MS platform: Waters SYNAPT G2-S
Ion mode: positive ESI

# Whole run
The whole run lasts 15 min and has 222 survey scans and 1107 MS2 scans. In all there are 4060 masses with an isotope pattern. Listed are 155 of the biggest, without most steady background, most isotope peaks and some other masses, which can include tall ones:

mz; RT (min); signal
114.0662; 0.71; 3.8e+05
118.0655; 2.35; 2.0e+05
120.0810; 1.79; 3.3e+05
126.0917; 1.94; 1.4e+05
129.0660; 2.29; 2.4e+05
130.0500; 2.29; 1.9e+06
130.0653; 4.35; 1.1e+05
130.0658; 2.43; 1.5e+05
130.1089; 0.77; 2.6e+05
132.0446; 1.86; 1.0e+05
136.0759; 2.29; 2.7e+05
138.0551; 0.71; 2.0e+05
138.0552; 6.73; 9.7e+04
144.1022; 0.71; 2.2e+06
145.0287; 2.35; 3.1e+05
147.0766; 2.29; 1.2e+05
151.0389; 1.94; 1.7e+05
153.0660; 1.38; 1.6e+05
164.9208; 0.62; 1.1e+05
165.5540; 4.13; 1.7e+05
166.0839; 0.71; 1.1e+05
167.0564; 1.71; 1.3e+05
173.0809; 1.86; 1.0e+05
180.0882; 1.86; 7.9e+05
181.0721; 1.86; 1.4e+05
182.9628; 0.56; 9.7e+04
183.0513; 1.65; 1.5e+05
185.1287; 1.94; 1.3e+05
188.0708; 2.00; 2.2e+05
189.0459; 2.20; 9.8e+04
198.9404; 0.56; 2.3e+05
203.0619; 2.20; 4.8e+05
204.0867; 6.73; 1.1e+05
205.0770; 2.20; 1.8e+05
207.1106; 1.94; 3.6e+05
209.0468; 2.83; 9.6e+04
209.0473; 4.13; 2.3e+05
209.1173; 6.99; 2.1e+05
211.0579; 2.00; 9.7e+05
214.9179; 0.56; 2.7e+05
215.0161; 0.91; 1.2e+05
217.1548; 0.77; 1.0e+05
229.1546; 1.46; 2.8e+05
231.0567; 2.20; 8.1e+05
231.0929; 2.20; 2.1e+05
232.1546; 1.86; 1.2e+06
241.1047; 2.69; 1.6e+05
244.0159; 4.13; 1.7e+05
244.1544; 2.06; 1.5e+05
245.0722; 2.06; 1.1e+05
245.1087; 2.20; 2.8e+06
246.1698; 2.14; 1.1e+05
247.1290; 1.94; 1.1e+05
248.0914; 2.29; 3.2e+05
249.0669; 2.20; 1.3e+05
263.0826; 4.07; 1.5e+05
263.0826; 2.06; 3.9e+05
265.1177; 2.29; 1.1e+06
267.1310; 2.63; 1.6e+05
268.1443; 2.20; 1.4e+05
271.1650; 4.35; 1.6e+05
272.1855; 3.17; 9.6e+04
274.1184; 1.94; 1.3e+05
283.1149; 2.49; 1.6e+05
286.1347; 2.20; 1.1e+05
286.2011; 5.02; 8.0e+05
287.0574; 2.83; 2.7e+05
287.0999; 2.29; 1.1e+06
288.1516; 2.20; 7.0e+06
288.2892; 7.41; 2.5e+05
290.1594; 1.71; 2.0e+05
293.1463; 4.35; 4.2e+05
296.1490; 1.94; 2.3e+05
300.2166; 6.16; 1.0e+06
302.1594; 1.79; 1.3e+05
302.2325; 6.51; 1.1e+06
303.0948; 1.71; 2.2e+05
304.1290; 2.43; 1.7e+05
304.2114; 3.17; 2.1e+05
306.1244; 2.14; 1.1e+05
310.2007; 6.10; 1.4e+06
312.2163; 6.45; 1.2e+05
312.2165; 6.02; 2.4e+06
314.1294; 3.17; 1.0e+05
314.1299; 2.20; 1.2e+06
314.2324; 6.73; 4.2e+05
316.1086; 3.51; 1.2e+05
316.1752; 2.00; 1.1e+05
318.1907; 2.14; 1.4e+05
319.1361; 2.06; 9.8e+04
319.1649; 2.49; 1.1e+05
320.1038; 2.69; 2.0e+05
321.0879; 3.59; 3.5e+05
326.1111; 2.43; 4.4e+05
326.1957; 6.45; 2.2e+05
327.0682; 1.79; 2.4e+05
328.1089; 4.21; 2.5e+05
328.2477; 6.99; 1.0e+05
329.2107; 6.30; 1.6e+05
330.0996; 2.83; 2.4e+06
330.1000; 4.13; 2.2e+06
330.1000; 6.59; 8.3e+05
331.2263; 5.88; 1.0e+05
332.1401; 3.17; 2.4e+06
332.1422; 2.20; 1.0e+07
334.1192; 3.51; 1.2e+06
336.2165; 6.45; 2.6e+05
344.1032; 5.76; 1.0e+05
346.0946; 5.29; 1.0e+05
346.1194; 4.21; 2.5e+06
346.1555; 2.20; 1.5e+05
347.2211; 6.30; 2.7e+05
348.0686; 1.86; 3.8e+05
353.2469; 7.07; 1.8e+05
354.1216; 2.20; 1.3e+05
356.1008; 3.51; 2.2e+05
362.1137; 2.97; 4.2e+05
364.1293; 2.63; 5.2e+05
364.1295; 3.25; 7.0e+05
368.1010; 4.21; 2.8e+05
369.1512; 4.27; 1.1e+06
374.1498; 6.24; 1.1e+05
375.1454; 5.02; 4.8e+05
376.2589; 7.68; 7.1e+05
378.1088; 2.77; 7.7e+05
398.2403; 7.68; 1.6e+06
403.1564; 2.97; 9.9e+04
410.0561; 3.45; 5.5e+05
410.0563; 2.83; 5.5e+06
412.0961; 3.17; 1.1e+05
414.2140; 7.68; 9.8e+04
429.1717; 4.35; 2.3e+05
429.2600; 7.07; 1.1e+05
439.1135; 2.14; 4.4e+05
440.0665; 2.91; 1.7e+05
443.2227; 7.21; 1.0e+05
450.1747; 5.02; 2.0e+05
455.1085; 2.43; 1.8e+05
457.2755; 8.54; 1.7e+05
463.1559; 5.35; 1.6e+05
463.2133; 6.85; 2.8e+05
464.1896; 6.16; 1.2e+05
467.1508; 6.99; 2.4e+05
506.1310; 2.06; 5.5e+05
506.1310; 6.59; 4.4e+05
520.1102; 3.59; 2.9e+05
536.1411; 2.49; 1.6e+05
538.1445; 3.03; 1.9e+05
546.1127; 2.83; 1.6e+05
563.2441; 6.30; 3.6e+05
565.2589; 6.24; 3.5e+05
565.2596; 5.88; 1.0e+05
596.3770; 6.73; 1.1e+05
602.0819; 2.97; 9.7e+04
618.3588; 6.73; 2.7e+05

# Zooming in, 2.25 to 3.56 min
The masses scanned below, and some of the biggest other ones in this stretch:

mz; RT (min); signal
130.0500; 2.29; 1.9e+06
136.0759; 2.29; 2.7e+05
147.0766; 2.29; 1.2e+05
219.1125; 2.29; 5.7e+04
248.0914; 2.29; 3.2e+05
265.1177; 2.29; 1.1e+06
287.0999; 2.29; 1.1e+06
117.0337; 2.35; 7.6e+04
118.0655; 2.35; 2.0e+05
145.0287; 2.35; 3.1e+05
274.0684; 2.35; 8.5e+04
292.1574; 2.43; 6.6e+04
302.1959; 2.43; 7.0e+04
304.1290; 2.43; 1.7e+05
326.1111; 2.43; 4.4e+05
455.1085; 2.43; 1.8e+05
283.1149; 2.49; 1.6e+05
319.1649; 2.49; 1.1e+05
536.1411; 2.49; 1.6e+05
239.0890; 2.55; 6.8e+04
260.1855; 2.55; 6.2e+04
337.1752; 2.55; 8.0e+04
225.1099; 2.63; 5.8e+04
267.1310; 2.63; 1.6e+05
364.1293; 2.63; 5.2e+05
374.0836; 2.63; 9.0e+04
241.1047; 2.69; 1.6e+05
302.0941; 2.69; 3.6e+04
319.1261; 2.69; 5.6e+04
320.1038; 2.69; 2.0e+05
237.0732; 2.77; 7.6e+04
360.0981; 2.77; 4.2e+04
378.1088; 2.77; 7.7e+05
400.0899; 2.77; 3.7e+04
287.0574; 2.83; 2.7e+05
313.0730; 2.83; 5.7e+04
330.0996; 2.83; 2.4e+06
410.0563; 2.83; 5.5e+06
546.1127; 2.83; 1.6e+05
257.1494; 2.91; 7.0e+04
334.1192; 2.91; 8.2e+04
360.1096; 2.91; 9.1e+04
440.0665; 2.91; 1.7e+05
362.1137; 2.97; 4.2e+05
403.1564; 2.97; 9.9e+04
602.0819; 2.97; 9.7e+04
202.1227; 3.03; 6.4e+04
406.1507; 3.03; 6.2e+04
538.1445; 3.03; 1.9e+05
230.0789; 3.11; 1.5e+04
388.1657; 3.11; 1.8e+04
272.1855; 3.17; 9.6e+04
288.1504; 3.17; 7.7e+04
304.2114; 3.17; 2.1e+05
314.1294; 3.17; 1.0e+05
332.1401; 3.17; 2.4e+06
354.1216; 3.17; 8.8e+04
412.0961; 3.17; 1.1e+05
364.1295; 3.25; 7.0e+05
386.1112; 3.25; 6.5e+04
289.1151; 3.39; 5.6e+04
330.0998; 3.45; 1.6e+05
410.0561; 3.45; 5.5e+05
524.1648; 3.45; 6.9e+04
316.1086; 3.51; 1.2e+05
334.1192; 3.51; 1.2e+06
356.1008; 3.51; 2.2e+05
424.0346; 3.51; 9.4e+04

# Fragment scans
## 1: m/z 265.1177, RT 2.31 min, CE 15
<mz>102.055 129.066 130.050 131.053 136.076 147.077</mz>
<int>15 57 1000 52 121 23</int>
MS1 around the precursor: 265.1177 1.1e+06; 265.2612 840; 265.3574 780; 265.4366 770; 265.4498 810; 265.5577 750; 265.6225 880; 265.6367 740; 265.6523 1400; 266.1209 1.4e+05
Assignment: [M+H]+ of C13H16N2O4: Phenylacetylglutamine, NC(=O)CCC(NC(=O)Cc1ccccc1)C(=O)O. Class: Carboxylic acids and derivatives.
Peak assignments: 129.066 = C5H9N2O2+ | 130.050 = C5H8NO3+ from *C(CCC(N)=O)C(=O)O | 136.076 = C8H10NO+ from *NC(=O)Cc1ccccc1
Chance of each structure for C13H16N2O4 [M+H]+: Phenylacetylglutamine, NC(=O)CCC(NC(=O)Cc1ccccc1)C(=O)O (0.94) | something else (0.06)

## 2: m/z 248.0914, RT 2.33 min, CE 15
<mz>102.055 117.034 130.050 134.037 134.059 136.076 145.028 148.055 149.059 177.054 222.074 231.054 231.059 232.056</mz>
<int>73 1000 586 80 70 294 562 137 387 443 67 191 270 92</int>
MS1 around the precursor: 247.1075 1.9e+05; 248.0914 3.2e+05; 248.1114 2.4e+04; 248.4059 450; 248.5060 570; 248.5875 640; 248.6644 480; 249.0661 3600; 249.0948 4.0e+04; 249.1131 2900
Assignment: Tentative composition C13H14NO4+.
Peak assignments: 102.055 = C4H8NO2+ | 117.034 = C8H5O+ | 130.050 = C5H8NO3+ | 134.059 = C8H8NO+ | 136.076 = C8H10NO+ | 145.028 = C9H5O2+ | 149.059 = C9H9O2+ (loss of C4H5NO2) | 177.054 = C10H9O3+ (loss of C3H5NO) | 222.074 = C11H12NO4+ (loss of C2H2)

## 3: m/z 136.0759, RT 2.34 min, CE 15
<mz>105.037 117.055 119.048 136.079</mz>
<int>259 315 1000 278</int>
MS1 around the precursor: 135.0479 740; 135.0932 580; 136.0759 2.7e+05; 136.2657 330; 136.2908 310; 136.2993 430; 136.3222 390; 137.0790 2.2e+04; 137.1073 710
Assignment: Elutes with scan 1, which has this ion among its fragments, so it may be a piece formed before the scan. From this scan alone: Ion formula C8H10NO+; adduct and structure open.
Peak assignments: 119.048 = C8H7O+ (loss of NH3)

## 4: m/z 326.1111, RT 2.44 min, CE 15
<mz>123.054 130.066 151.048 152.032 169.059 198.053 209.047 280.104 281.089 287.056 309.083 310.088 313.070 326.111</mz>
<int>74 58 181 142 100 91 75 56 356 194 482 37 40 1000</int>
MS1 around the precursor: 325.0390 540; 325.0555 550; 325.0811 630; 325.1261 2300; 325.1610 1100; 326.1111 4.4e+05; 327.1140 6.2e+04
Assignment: Tentatively indol-3-ylacetylglutamine, NC(=O)CCC(NC(=O)Cc1c[nH]c2ccccc12)C(=O)O (C15H17N3O4, [M+Na]+). Class: Carboxylic acids and derivatives.
Peak assignments: 123.054 = C4H8N2NaO+ | 130.066 = C9H8N+ | 151.048 = C5H8N2NaO2+ | 152.032 = C5H7NNaO3+ | 169.059 = C5H10N2NaO3+ | 280.104 = C14H15N3NaO2+ (loss of CH2O2) | 281.089 = C14H14N2NaO3+ (loss of CH3NO) | 309.083 = C15H14N2NaO4+ (loss of NH3) | 326.111 = precursor
Chance of each structure for C15H17N3O4 [M+Na]+: indol-3-ylacetylglutamine, NC(=O)CCC(NC(=O)Cc1c[nH]c2ccccc12)C(=O)O (0.70) | NC(=O)CCC(NC(=O)Cc1cc2ccccc2[nH]1)C(=O)O (0.04) | something else (0.26)

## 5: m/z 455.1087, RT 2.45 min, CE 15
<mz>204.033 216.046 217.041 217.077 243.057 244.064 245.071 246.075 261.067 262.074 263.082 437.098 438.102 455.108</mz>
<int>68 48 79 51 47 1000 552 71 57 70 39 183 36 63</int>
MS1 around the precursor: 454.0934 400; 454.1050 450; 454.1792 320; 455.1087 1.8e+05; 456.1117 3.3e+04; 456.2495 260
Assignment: Precursor loses H2O to 437.098. Candidate ion formulas, none certain: C15H24N2O12P+ 0.15.

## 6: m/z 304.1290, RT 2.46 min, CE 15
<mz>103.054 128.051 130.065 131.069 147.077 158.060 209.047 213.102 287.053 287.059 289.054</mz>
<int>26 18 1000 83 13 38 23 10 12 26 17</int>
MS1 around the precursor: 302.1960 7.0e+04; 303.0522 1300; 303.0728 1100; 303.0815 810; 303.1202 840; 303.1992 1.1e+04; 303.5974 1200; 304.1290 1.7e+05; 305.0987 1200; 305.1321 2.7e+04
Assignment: Appears at about the same time as scan 4, and the two masses fit one molecule, C15H17N3O4, as [M+Na]+ there and [M+H]+ here. The ion is then C15H18N3O4+.
Peak assignments: 130.065 = C9H8N+
Chance of each structure for C15H17N3O4 [M+H]+: indol-3-ylacetylglutamine, NC(=O)CCC(NC(=O)Cc1c[nH]c2ccccc12)C(=O)O (0.21) | NC(=O)C(CCC(=O)O)NC(=O)Cc1c[nH]c2ccccc12 (in silico) (0.03) | something else (0.76)

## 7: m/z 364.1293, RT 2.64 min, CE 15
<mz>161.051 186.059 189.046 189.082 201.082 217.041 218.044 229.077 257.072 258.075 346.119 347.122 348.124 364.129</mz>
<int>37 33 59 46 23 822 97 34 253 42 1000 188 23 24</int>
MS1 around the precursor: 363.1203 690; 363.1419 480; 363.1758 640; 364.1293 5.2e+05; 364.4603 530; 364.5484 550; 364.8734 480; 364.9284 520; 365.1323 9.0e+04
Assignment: C17H19FN3O5+; most likely C17H18FN3O5 as [M+H]+. No structure assigned.
Peak assignments: 189.082 = C11H10FN2+ | 257.072 = C14H10FN2O2+ | 346.119 = C17H17FN3O4+ (loss of H2O) | 364.129 = precursor

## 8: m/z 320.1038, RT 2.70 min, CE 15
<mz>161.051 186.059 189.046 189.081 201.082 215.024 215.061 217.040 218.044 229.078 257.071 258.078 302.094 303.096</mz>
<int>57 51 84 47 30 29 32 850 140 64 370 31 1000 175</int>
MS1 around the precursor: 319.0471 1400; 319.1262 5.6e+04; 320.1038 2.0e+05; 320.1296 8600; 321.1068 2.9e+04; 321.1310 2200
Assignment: Tentatively NC(=O)CNc1cc2c(cc1F)c(=O)c(C(=O)O)cn2C1CC1 (C15H14FN3O4, [M+H]+).
Peak assignments: 161.051 = C9H6FN2+ | 189.081 = C11H10FN2+ | 229.078 = C13H10FN2O+ (loss of C2H5NO3) | 257.071 = C14H10FN2O2+ (loss of CH5NO2) | 302.094 = C15H13FN3O3+ (loss of H2O)
Chance of each structure for C15H14FN3O4 [M+H]+: NC(=O)CNc1cc2c(cc1F)c(=O)c(C(=O)O)cn2C1CC1 (0.55) | something else (0.45)

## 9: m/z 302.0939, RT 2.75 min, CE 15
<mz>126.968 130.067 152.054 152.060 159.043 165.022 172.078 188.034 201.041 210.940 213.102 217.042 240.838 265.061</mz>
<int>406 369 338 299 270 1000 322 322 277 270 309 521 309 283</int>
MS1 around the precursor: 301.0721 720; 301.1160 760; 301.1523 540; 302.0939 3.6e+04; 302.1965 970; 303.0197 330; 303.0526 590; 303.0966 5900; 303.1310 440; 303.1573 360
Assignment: Comes out with scan 8, whose fragments include this mass, so it may be a piece formed before the scan. Going by this scan only: Ion formula C15H13FN3O3+; adduct and structure open. Another ion of the same compound would help confirm this.

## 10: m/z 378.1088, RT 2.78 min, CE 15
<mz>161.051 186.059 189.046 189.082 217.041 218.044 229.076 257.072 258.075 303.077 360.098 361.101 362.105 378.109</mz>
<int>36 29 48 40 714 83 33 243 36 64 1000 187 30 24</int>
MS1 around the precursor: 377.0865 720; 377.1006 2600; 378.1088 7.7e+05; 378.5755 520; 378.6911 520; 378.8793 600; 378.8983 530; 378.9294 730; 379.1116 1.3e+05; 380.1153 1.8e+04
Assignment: C17H17FN3O6+; most likely C17H16FN3O6 as [M+H]+. No structure assigned. Class: Carboxylic acids and derivatives.
Peak assignments: 189.082 = C11H10FN2+ | 257.072 = C14H10FN2O2+ | 303.077 = C15H12FN2O4+ (loss of C2H5NO2) | 360.098 = C17H15FN3O5+ (loss of H2O) | 378.109 = precursor
Chance of each structure for C17H16FN3O6 [M+H]+: O=C(O)CNC(=O)CNc1cc2c(cc1F)c(=O)c(C(=O)O)cn2C1CC1 (in silico) (0.11) | something else (0.89)

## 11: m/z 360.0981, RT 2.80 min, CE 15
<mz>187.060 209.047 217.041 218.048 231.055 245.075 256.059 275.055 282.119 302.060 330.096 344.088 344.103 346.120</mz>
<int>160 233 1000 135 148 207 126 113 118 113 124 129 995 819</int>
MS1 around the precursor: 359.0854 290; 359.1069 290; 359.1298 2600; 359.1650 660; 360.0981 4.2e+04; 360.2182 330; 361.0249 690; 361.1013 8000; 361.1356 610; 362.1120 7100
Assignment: Elutes with scan 10, whose fragments include this mass, so it may be a piece formed before the scan. Going by this scan only: Ion formula C17H15FN3O5+; adduct and structure open. Another ion of the same compound would help confirm this.

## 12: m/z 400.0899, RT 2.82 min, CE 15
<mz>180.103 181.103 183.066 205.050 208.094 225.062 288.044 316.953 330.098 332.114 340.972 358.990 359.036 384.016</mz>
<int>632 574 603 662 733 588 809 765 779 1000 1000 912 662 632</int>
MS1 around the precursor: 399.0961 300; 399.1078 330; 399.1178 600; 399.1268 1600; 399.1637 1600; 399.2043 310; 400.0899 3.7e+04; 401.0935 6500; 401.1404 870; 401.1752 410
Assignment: Comes out with scan 10, and the two masses fit one molecule, C17H16FN3O6, as [M+H]+ there and [M+Na]+ here. So this ion is probably C17H16FN3NaO6+.
Peak assignments: 225.062 = C11H10N2NaO2+ | 330.098 = C17H16NO6+ (loss of FN2Na)

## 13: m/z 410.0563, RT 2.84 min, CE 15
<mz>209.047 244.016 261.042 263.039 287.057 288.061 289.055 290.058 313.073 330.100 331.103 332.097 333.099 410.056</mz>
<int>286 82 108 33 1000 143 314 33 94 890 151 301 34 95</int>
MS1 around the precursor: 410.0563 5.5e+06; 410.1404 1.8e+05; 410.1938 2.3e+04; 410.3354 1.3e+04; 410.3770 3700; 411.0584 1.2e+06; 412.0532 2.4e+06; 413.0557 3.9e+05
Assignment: C17H17ClN3O5S+; most likely C17H16ClN3O5S as [M+H]+. No structure assigned. Class: Benzoxazines.
Peak assignments: 261.042 = C13H10ClN2O2+ | 287.057 = C15H12ClN2O2+ | 313.073 = C17H14ClN2O2+ (loss of H3NO3S) | 330.100 = C17H17ClN3O2+ (loss of SO3) | 410.056 = precursor
Chance of each structure for C17H16ClN3O5S [M+H]+: O=S(=O)(O)Oc1ccc2c(c1)N=C(N1CCNCC1)c1cc(Cl)ccc1O2 (in silico) (0.09) | O=S(=O)(O)Oc1ccc2c(c1)Oc1ccc(Cl)cc1C(N1CCNCC1)=N2 (in silico) (0.06) | something else (0.85)

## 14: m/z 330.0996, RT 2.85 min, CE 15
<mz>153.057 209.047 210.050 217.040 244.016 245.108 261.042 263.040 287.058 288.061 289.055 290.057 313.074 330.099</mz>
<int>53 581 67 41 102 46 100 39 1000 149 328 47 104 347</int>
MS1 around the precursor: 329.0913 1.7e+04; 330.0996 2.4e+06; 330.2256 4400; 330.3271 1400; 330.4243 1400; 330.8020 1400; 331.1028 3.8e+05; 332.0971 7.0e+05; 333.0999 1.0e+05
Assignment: Appears at about the same time as scan 13, whose fragments include this mass, so it may be a piece broken off in the ion source. Without that clue: C17H17ClN3O2+; most likely C17H16ClN3O2 as [M+H]+. No structure assigned.
Peak assignments: 209.047 = C10H10ClN2O+ | 244.016 = C13H7ClNO2+ (loss of C4H10N2) | 245.108 = C17H13N2+ | 261.042 = C13H10ClN2O2+ (loss of C4H7N) | 287.058 = C15H12ClN2O2+ (loss of C2H5N) | 313.074 = C17H14ClN2O2+ (loss of NH3) | 330.099 = precursor
Chance of each structure for C17H16ClN3O2 [M+H]+: 8-Hydroxyamoxapine, Oc1ccc2c(c1)N=C(N1CCNCC1)c1cc(Cl)ccc1O2 (0.16) | 7-Hydroxyamoxapine, Oc1ccc2c(c1)Oc1ccc(Cl)cc1C(N1CCNCC1)=N2 (0.16) | something else (0.68)

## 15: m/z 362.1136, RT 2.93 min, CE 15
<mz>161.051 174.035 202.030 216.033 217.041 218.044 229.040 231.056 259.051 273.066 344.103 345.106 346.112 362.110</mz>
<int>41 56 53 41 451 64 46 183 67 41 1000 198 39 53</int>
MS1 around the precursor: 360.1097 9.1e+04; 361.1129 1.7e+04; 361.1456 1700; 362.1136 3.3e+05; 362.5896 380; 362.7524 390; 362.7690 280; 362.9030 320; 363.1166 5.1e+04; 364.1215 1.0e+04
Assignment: Formula only (level 4): C20H15N3O4, [M+H]+.
Peak assignments: 273.066 = C17H9N2O2+ (loss of C3H7NO2) | 344.103 = C20H14N3O3+ (loss of H2O) | 362.110 = precursor

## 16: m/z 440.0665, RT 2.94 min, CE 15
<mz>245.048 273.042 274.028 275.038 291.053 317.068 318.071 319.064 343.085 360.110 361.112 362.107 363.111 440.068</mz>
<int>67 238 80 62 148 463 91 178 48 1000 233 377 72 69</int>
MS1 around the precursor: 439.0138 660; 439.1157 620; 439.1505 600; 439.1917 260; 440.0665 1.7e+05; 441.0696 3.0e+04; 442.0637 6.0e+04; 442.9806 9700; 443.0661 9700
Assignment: Precursor loses SO3 to 360.110. Candidate ion formulas, none certain: C15H22NO10S2+ 0.20.

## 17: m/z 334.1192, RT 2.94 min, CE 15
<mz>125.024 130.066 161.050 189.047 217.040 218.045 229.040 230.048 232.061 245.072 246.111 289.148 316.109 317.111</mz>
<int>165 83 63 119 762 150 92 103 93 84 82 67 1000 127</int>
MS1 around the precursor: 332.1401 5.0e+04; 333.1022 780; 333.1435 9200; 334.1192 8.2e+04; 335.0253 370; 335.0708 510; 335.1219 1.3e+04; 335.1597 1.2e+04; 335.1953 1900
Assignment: C16H17FN3O4+; most likely C16H16FN3O4 as [M+H]+. No structure assigned.
Peak assignments: 161.050 = C9H6FN2+ | 189.047 = C10H6FN2O+ | 229.040 = C12H6FN2O2+ | 232.061 = C12H10NO4+ | 246.111 = C14H16NO3+ (loss of C2HFN2O) | 316.109 = C16H15FN3O3+ (loss of H2O)
Chance of each structure for C16H16FN3O4 [M+H]+: O=CNCCNc1cc2c(cc1F)c(=O)c(C(=O)O)cn2C1CC1 (in silico) (0.17) | CC1COc2c(N3CC(N)C3)c(F)cc3c(=O)c(C(=O)O)cn1c23 (0.08) | something else (0.75)

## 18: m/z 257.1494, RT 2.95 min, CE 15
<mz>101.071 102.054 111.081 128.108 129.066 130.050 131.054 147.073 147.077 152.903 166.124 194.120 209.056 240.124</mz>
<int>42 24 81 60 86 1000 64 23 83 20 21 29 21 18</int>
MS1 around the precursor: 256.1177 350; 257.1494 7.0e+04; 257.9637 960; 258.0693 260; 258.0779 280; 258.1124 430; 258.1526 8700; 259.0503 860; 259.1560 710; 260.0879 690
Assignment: C12H21N2O4+; most likely C12H20N2O4 as [M+H]+. No structure assigned. Class: Carboxylic acids and derivatives.
Peak assignments: 101.071 = C4H9N2O+ | 111.081 = C7H11O+ | 128.108 = C7H14NO+ | 129.066 = C5H9N2O2+ | 130.050 = C5H8NO3+ | 147.077 = C5H11N2O3+
Chance of each structure for C12H20N2O4 [M+H]+: C=CCCCCC(=O)NC(CCC(N)=O)C(=O)O (in silico) (0.08) | N(2)-[(2E)-3-methylhex-2-enoyl]-glutamine, CCCC(C)=CC(=O)NC(CCC(N)=O)C(=O)O (0.03) | something else (0.89)

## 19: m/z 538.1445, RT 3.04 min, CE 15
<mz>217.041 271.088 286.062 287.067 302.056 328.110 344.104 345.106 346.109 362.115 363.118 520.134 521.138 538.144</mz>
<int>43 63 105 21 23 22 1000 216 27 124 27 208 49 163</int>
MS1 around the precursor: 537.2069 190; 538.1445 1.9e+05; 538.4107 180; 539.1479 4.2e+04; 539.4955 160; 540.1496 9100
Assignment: Precursor loses H2O to 520.134, C6H8O6 to 362.115. Candidate ion formulas, none certain: C26H24N3O10+ 0.33.

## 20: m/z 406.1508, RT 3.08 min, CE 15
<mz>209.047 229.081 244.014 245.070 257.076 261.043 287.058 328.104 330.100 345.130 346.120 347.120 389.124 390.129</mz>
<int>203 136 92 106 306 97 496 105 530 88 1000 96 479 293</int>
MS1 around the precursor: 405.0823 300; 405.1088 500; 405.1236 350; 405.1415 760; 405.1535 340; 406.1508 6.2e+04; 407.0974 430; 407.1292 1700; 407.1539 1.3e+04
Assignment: Precursor loses NH3 to 389.124, C6H6 to 328.104.

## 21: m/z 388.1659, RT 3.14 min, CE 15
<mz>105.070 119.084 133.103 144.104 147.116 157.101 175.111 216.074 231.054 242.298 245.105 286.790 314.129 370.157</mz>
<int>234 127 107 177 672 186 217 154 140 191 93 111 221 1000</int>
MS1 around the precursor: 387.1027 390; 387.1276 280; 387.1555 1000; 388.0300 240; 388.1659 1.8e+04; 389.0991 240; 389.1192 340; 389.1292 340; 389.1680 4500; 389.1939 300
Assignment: Ion formula C16H28NaO9+; adduct and structure open. The selected precursor is its M+1 isotope peak.

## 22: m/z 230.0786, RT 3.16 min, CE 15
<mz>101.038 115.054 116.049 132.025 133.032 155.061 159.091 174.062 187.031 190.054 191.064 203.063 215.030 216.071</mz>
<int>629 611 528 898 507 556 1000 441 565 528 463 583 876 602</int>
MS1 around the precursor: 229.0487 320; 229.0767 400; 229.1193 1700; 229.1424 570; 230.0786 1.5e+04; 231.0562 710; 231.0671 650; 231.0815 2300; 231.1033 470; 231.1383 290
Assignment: Fragments with one fitting formula: 115.054 C9H7+, 101.038 C8H5+.

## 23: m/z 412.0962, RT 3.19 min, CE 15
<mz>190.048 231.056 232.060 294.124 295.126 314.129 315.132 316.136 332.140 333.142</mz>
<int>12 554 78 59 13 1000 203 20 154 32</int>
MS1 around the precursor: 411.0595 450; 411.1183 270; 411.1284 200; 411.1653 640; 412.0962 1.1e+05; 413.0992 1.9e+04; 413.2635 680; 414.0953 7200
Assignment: Likely sulfociprofloxacin, O=C(O)c1cn(C2CC2)c2cc(N3CCN(S(=O)(=O)O)CC3)c(F)cc2c1=O (C17H18FN3O6S, [M+H]+). Class: Quinolines and derivatives.
Peak assignments: 294.124 = C14H17FN3O3+ | 314.129 = C17H17FN3O2+ (loss of H2O4S) | 332.140 = C17H19FN3O3+ from *N1CCN(c2cc3c(cc2F)c(=O)c(C(=O)O)cn3C2CC2)CC1
Chance of each structure for C17H18FN3O6S [M+H]+: sulfociprofloxacin, O=C(O)c1cn(C2CC2)c2cc(N3CCN(S(=O)(=O)O)CC3)c(F)cc2c1=O (0.74) | something else (0.26)

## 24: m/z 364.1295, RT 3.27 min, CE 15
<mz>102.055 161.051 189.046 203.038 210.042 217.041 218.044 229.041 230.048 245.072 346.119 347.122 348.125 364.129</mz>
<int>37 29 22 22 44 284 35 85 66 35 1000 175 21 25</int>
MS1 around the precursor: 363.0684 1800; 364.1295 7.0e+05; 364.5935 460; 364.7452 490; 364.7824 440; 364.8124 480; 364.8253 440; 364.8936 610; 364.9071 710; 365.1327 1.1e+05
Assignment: Tentative composition C17H19FN3O5+.
Peak assignments: 346.119 = C17H17FN3O4+ (loss of H2O) | 364.129 = precursor

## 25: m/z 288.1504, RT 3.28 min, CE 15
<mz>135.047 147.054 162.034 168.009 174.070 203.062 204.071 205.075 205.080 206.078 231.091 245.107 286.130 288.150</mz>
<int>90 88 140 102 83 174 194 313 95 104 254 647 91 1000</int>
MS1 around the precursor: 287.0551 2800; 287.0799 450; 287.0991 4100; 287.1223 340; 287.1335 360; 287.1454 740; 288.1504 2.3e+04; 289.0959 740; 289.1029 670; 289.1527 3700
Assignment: Likely 1-cyclopropyl-6-fluoro-7-piperazin-1-ylquinolin-4-one, O=c1ccn(C2CC2)c2cc(N3CCNCC3)c(F)cc12 (C16H18FN3O, [M+H]+).

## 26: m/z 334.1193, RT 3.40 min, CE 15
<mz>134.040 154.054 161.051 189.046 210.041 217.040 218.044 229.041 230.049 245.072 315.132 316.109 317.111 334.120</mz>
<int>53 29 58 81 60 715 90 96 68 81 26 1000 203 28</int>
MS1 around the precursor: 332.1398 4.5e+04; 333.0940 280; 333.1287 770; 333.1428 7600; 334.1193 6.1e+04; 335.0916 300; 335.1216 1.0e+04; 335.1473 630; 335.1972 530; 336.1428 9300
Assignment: C16H17FN3O4+; most likely C16H16FN3O4 as [M+H]+. No structure assigned. Class: Quinolines and derivatives.
Peak assignments: 134.040 = C8H5FN+ | 161.051 = C9H6FN2+ | 229.041 = C12H6FN2O2+ | 316.109 = C16H15FN3O3+ (loss of H2O) | 334.120 = precursor
Chance of each structure for C16H16FN3O4 [M+H]+: O=CNCCNc1cc2c(cc1F)c(=O)c(C(=O)O)cn2C1CC1 (in silico) (0.17) | CC1COc2c(N3CC(N)C3)c(F)cc3c(=O)c(C(=O)O)cn1c23 (0.08) | something else (0.75)

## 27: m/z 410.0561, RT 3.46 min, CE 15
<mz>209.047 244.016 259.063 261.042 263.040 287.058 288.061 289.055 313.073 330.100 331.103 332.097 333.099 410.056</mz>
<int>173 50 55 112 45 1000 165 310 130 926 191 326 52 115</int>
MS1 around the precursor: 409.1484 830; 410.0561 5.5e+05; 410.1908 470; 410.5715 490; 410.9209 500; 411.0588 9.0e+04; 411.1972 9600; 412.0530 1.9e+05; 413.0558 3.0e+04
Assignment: C17H17ClN3O5S+; most likely C17H16ClN3O5S as [M+H]+. No structure assigned. Class: Benzoxazines.
Peak assignments: 261.042 = C13H10ClN2O2+ | 263.040 = C13H12ClN2S+ | 287.058 = C15H12ClN2O2+ | 313.073 = C17H14ClN2O2+ (loss of H3NO3S) | 330.100 = C17H17ClN3O2+ (loss of SO3) | 410.056 = precursor
Chance of each structure for C17H16ClN3O5S [M+H]+: O=S(=O)(O)Oc1ccc2c(c1)N=C(N1CCNCC1)c1cc(Cl)ccc1O2 (in silico) (0.09) | O=S(=O)(O)Oc1ccc2c(c1)Oc1ccc(Cl)cc1C(N1CCNCC1)=N2 (in silico) (0.06) | something else (0.85)

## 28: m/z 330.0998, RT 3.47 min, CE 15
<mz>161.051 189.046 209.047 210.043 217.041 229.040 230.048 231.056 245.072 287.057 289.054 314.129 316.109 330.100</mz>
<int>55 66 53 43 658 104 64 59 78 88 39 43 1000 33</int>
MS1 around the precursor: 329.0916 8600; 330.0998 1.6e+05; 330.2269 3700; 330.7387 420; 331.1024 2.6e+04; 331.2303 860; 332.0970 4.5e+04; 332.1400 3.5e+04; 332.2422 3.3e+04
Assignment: Ion formula C17H17ClN3O2+; adduct and structure open. This scan alone may not settle the call. Much of the strong signal is not assigned to this ion.

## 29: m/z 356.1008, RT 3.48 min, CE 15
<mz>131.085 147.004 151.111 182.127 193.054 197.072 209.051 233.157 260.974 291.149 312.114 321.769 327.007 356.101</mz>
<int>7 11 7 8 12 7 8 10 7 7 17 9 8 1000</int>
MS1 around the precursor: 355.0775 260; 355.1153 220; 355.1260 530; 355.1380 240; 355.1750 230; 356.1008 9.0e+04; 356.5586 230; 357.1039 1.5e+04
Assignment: Comes out with scan 26, and together they fit one molecule, C16H16FN3O4, as [M+H]+ there and [M+Na]+ here. So this ion is probably C16H16FN3NaO4+.
Peak assignments: 131.085 = C10H11+ | 151.111 = C10H15O+ | 209.051 = C13H6FN2+ | 312.114 = C15H16FN3NaO2+ (loss of CO2) | 356.101 = precursor

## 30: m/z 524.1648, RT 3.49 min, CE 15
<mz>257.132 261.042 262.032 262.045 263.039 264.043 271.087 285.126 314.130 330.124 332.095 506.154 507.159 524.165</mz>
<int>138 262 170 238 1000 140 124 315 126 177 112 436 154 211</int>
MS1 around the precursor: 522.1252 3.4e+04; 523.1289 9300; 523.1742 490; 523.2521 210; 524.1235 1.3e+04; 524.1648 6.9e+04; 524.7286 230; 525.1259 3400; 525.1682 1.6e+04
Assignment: Precursor loses H2O to 506.154.

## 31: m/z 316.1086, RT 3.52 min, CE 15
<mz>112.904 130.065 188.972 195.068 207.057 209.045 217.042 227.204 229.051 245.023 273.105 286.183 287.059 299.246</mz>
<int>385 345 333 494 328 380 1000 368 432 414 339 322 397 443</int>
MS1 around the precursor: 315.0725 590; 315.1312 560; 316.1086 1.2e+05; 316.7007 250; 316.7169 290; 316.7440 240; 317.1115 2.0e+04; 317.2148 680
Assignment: Elutes with scan 26, whose fragments include this mass, so it may be a piece broken off in the ion source. Going by this scan only: Precursor loses HNCO to 273.105. Fragments with one fitting formula: 130.065 C9H8N+.

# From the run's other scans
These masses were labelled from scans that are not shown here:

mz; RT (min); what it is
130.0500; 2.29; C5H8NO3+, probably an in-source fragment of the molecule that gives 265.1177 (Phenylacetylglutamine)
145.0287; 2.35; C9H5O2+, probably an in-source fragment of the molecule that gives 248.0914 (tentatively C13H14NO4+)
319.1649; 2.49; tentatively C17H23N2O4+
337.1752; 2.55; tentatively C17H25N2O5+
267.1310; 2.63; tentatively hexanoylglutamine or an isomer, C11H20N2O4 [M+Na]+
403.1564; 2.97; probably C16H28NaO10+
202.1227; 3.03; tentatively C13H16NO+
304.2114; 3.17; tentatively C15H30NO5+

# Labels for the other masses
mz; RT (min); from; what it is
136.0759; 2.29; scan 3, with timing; C8H10NO+, probably an in-source fragment of the molecule that gives 265.1177 (Phenylacetylglutamine)
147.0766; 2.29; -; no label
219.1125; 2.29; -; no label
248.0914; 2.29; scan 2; tentatively C13H14NO4+
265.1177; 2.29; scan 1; Phenylacetylglutamine, C13H16N2O4 [M+H]+
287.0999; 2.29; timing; probably [M+Na]+ of the molecule that gives 265.1177 (Phenylacetylglutamine)
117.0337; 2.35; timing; probably an in-source fragment of the molecule that gives 248.0914 (tentatively C13H14NO4+)
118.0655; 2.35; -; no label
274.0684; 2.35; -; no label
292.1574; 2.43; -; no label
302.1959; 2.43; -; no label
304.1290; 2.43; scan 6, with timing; probably [M+H]+ of the molecule that gives 326.1111 (tentatively indol-3-ylacetylglutamine)
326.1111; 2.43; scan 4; tentatively indol-3-ylacetylglutamine, C15H17N3O4 [M+Na]+
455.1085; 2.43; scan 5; no label
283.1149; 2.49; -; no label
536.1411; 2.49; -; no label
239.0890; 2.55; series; likely a PEG-type polymer or detergent, one of a series 44.026 Da apart in neutral mass
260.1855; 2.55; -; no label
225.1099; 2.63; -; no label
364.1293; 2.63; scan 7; probably C17H18FN3O5 [M+H]+
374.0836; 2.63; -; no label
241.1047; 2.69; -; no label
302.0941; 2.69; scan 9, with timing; C15H13FN3O3+, probably an in-source fragment of the molecule that gives 320.1038 (tentatively NC(=O)CNc1cc2c(cc1F)c(=O)c(C(=O)O)cn2C1CC1)
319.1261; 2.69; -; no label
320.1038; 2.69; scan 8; tentatively NC(=O)CNc1cc2c(cc1F)c(=O)c(C(=O)O)cn2C1CC1, C15H14FN3O4 [M+H]+
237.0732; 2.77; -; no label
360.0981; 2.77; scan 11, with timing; C17H15FN3O5+, probably an in-source fragment of the molecule that gives 378.1088 (C17H16FN3O6)
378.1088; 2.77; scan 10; probably C17H16FN3O6 [M+H]+
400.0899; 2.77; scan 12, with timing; probably [M+Na]+ of the molecule that gives 378.1088 (C17H16FN3O6)
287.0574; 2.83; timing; probably an in-source fragment of the molecule that gives 410.0563 (C17H16ClN3O5S)
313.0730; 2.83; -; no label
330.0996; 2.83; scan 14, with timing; C17H17ClN3O2+, probably an in-source fragment of the molecule that gives 410.0563 (C17H16ClN3O5S)
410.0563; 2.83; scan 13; probably C17H16ClN3O5S [M+H]+
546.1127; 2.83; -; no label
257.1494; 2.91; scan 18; probably C12H20N2O4 [M+H]+
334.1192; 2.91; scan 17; probably C16H16FN3O4 [M+H]+
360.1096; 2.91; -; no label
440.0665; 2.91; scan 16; no label
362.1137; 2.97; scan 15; probably C20H15N3O4 [M+H]+
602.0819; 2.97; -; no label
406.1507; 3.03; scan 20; no label
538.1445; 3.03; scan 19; no label
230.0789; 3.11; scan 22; no label
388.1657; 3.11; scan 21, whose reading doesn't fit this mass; no label
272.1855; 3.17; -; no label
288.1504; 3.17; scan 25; likely 1-cyclopropyl-6-fluoro-7-piperazin-1-ylquinolin-4-one, C16H18FN3O [M+H]+
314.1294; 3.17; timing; probably an in-source fragment of the molecule that gives 412.0961 (likely sulfociprofloxacin)
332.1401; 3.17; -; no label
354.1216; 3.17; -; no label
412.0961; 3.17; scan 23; likely sulfociprofloxacin, C17H18FN3O6S [M+H]+
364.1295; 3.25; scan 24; tentatively C17H19FN3O5+
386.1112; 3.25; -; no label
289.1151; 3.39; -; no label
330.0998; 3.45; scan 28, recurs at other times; probably C17H17ClN3O2+ (the spectrum may be mixed) (perhaps background, or a peak's tail)
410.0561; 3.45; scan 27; probably C17H16ClN3O5S [M+H]+
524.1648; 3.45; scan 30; no label
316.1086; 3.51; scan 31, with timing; probably an in-source fragment of the molecule that gives 334.1192 (C16H16FN3O4)
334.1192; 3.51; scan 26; probably C16H16FN3O4 [M+H]+
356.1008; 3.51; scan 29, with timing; probably [M+Na]+ of the molecule that gives 334.1192 (C16H16FN3O4)
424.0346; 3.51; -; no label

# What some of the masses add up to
- At 2.29 min, 4 masses probably come from one molecule, Phenylacetylglutamine (C13H16N2O4): 265.1177 [M+H]+, 287.0999 [M+Na]+, 130.0500 fragment and 136.0759 fragment.
- At 2.43 min, 2 masses probably come from one molecule, tentatively indol-3-ylacetylglutamine (C15H17N3O4): 326.1111 [M+Na]+ and 304.1290 [M+H]+.
- At 2.69 min, 2 masses probably come from one molecule, tentatively NC(=O)CNc1cc2c(cc1F)c(=O)c(C(=O)O)cn2C1CC1 (C15H14FN3O4): 320.1038 [M+H]+ and 302.0941 fragment.
- At 2.77 min, 3 masses probably come from one molecule, C17H16FN3O6: 378.1088 [M+H]+, 400.0899 [M+Na]+ and 360.0981 fragment.
- At 2.83 min, 3 masses probably come from one molecule, C17H16ClN3O5S: 410.0563 [M+H]+, 287.0574 fragment and 330.0996 fragment.
- At 3.17 min, 2 masses probably come from one molecule, likely sulfociprofloxacin (C17H18FN3O6S): 412.0961 [M+H]+ and 314.1294 fragment.
- At 3.51 min, 3 masses probably come from one molecule, C16H16FN3O4: 334.1192 [M+H]+, 356.1008 [M+Na]+ and 316.1086 fragment.